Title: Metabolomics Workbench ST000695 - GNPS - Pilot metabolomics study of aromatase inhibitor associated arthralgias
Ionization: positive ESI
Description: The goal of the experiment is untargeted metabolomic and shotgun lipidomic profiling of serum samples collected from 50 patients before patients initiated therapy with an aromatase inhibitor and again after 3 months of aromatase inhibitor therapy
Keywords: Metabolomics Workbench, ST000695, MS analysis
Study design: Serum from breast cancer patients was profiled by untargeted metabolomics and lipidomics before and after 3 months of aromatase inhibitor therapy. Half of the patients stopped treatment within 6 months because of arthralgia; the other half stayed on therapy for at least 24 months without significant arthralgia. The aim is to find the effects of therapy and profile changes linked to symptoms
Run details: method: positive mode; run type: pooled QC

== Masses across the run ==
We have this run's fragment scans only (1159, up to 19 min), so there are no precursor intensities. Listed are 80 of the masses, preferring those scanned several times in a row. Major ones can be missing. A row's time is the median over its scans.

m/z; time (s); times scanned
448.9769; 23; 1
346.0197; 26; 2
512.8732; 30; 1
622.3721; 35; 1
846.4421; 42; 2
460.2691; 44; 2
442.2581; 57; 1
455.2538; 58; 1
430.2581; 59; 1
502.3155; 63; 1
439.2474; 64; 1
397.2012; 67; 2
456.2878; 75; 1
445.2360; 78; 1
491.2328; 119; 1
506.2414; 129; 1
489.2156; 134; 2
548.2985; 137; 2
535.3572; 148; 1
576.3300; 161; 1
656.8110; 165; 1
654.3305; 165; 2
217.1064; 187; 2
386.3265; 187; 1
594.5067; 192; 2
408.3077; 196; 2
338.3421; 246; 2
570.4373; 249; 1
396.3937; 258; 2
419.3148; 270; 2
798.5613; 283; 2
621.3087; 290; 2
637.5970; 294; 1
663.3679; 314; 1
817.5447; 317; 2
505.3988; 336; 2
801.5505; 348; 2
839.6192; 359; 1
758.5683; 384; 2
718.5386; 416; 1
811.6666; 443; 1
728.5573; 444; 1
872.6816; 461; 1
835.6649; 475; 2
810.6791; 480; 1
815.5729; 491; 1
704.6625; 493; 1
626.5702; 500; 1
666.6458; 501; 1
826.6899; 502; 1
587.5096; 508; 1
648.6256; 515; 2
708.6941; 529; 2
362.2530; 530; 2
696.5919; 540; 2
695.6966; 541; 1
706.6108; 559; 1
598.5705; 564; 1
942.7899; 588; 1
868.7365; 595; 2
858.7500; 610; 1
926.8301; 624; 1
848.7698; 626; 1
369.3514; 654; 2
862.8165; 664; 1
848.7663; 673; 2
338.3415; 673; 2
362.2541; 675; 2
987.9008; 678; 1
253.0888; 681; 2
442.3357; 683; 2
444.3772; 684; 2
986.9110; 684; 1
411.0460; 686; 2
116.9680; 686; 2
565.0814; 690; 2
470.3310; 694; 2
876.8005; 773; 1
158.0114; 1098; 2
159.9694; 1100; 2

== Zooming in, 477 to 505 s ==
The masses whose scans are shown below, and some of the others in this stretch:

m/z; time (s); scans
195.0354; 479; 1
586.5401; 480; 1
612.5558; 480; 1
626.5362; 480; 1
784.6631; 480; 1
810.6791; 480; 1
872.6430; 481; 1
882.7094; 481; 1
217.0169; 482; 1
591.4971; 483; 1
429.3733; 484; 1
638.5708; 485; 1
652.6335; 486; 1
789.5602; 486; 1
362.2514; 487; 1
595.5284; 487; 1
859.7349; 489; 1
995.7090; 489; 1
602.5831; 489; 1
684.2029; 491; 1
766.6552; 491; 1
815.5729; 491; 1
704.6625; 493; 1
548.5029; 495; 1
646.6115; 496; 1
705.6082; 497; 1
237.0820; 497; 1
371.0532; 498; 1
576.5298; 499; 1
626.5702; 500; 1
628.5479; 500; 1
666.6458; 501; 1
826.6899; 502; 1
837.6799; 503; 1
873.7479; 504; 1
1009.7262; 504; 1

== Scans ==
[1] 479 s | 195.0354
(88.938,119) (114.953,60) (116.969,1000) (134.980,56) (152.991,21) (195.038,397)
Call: Reads as inorganic or metal-containing ion.

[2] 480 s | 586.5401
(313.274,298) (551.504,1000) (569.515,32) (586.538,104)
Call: Fragments are those of a diacylglycerol. Mass fits DG 16:0_16:0, C35H68O5, as [M+NH4]+.
Fragment ions: m/z 313.274 C19H37O3+ | m/z 551.504 C35H67O4+ | m/z 586.538 precursor

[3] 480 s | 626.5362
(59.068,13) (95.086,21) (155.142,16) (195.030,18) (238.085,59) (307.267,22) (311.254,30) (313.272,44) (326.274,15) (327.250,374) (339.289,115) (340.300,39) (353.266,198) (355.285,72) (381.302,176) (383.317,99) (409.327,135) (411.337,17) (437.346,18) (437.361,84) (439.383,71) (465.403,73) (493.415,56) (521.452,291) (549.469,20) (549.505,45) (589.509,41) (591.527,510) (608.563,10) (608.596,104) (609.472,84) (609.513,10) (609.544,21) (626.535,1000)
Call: Tentative composition C37H72NO6+.

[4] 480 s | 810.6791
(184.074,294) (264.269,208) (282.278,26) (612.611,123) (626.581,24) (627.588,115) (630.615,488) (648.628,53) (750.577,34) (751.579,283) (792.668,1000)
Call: A weak lead: HexCer 42:2;O2, C48H91NO8, [M+H]+.
Fragment ions: m/z 264.269 C18H34N+ | m/z 612.611 C42H78NO+ | m/z 630.615 C42H80NO2+ | m/z 648.628 C42H82NO3+ | m/z 792.668 C48H90NO7+

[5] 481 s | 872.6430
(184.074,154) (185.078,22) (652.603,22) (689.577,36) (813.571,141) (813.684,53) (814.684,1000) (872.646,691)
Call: Ion formula C50H92NNaO7P+; adduct and structure open.

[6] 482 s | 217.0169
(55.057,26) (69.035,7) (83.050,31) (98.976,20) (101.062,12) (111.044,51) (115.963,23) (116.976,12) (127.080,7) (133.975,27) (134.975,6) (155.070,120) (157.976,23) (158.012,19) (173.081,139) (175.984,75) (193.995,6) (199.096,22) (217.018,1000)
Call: Low-mass fragments fit 83.050 C5H7O+, 69.035 C4H5O+. No confident formula. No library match.

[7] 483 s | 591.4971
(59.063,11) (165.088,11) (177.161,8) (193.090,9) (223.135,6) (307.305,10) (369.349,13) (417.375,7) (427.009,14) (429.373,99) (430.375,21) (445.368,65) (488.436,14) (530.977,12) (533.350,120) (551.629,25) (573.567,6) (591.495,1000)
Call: Elutes with scan 2, and the two masses fit one molecule, C35H68O5, as [M+NH4]+ there and [M+Na]+ here. So this ion is probably C35H68NaO5+.
Fragment ions: m/z 165.088 C8H14NaO2+ | m/z 429.373 C27H50NaO2+ | m/z 445.368 C27H50NaO3+ | m/z 591.495 precursor

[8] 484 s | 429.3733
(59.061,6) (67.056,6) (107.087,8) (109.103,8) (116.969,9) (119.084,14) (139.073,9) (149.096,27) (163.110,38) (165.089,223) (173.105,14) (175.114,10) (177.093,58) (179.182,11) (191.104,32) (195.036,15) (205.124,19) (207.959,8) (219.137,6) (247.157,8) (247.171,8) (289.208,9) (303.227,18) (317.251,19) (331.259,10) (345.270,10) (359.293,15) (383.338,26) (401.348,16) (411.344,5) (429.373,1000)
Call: Ion formula C29H49O2+; adduct and structure open. This scan alone may not settle the call.

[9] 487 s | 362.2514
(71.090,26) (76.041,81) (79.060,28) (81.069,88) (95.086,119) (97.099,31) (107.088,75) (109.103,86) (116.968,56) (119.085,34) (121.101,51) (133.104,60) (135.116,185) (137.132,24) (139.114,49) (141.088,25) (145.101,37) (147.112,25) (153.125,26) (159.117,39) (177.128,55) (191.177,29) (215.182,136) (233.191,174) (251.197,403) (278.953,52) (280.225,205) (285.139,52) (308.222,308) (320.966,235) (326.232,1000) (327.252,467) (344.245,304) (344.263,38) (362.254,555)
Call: Ion C18H36NO6+, likely [M+H]+ of C18H35NO6; structure open. Likely class: Carboxylic acids and derivatives. This scan alone may not settle the call.
Candidates for C18H35NO6 [M+H]+, with the chance of each: O=C(O)CNC(=O)CCCCCCCC(O)C(O)CCCCCCO (in silico) 0.17 | other 0.83
Fragment ions: m/z 76.041 C2H6NO2+ | m/z 81.069 C6H9+ | m/z 95.086 C7H11+ | m/z 121.101 C9H13+ | m/z 135.116 C10H15+ | m/z 177.128 C12H17O+ | m/z 233.191 C16H25O+ | m/z 308.222 C18H30NO3+ | m/z 326.232 C18H32NO4+ | m/z 344.245 C18H34NO5+ | m/z 362.254 precursor

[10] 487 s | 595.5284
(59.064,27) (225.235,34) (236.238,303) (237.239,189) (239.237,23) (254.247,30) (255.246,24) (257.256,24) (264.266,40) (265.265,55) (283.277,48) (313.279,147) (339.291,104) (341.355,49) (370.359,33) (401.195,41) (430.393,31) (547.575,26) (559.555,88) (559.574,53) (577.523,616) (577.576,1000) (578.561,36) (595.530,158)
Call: Tentative composition C37H71O5+. Another ion of the same compound would help confirm this. Much of the strong signal is not assigned to this ion.

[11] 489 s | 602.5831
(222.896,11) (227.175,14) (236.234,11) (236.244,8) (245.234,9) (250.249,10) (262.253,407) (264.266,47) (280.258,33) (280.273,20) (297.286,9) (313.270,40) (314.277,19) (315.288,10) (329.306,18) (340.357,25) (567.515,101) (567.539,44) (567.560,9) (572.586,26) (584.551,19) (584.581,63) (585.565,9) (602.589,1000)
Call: A weak lead: Cer 40:2;O2, C40H77NO3, [M+H-H2O]+. This scan alone may not settle the call.
Fragment ions: m/z 262.253 C18H32N+ | m/z 340.357 C22H46NO+ | m/z 584.581 C40H74NO+ | m/z 602.589 precursor

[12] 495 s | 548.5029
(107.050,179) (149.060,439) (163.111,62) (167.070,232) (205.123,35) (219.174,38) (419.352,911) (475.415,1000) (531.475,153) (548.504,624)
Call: Likely Irganox 1076, CCCCCCCCCCCCCCCCCCOC(=O)CCc1cc(C(C)(C)C)c(O)c(C(C)(C)C)c1 or a close isomer (C35H62O3, [M+NH4]+). Likely class: Fatty Acyls.
Fragment ions: m/z 107.050 C7H7O+ | m/z 149.060 C9H9O2+ | m/z 163.111 C11H15O+ | m/z 167.070 C9H11O3+ | m/z 419.352 C27H47O3+ | m/z 475.415 C31H55O3+ | m/z 531.475 C35H63O3+ | m/z 548.504 precursor

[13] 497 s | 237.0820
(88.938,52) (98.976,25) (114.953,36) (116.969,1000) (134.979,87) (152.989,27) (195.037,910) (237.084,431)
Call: Reads as inorganic or metal-containing ion.

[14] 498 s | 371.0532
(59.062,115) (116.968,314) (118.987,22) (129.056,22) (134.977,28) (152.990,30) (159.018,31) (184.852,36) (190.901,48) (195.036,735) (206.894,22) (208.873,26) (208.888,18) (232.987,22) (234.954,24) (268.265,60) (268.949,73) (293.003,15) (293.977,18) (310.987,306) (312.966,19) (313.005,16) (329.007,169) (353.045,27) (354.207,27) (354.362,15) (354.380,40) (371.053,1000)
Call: Reads as metal adduct ion. This scan alone may not settle the call.

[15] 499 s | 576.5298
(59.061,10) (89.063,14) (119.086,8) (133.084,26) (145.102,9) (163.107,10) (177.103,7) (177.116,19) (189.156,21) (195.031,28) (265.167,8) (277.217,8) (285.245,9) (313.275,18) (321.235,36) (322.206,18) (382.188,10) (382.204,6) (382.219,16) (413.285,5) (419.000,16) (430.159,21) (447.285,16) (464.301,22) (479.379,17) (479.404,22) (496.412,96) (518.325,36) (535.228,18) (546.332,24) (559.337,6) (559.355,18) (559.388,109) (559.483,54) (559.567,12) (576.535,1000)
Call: Low-mass fragments fit 145.102 C11H13+, 119.086 C9H11+, 59.061 C2H7N2+. No confident formula. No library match.

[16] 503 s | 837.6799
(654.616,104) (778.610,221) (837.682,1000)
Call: Probably SM 42:1;O2, C47H95N2O6P, as [M+Na]+.
Fragment ions: m/z 778.610 C44H86NNaO6P+ | m/z 837.682 precursor

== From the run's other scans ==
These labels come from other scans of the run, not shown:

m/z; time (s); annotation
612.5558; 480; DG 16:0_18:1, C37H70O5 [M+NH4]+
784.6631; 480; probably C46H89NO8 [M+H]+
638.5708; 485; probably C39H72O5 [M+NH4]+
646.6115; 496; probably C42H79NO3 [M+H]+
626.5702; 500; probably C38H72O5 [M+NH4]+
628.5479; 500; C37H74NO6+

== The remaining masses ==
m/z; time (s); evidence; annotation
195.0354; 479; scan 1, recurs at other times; probably an inorganic or metal-containing ion (perhaps background, or a peak's tail)
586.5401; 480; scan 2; DG 16:0_16:0, C35H68O5 [M+NH4]+
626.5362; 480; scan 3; tentatively C37H72NO6+
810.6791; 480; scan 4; tentatively HexCer 42:2;O2, C48H91NO8 [M+H]+
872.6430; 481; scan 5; probably C50H92NNaO7P+
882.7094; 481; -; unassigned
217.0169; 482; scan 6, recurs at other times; unassigned (perhaps background, or a peak's tail)
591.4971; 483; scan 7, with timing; probably [M+Na]+ of the molecule that gives 586.5401 (DG 16:0_16:0)
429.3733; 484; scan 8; probably C29H49O2+
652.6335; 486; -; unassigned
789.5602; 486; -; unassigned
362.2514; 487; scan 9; probably C18H35NO6 [M+H]+
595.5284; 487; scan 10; tentatively C37H71O5+ (the spectrum may be mixed)
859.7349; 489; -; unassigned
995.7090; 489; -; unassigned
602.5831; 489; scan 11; tentatively Cer 40:2;O2, C40H77NO3 [M+H-H2O]+
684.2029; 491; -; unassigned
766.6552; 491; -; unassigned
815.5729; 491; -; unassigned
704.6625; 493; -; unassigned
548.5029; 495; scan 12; likely Irganox 1076 or an isomer, C35H62O3 [M+NH4]+, usually a lab contaminant
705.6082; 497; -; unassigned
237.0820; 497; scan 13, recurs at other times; probably an inorganic or metal-containing ion (perhaps background, or a peak's tail)
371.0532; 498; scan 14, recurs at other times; probably a metal adduct ion (perhaps background, or a peak's tail)
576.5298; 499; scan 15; unassigned
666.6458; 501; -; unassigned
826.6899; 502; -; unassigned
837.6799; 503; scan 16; likely SM 42:1;O2, C47H95N2O6P [M+Na]+
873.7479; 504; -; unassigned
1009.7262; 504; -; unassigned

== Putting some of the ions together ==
- At 480 s, 2 masses probably come from one molecule, DG 16:0_16:0 (C35H68O5): 586.5401 [M+NH4]+ and 591.4971 [M+Na]+.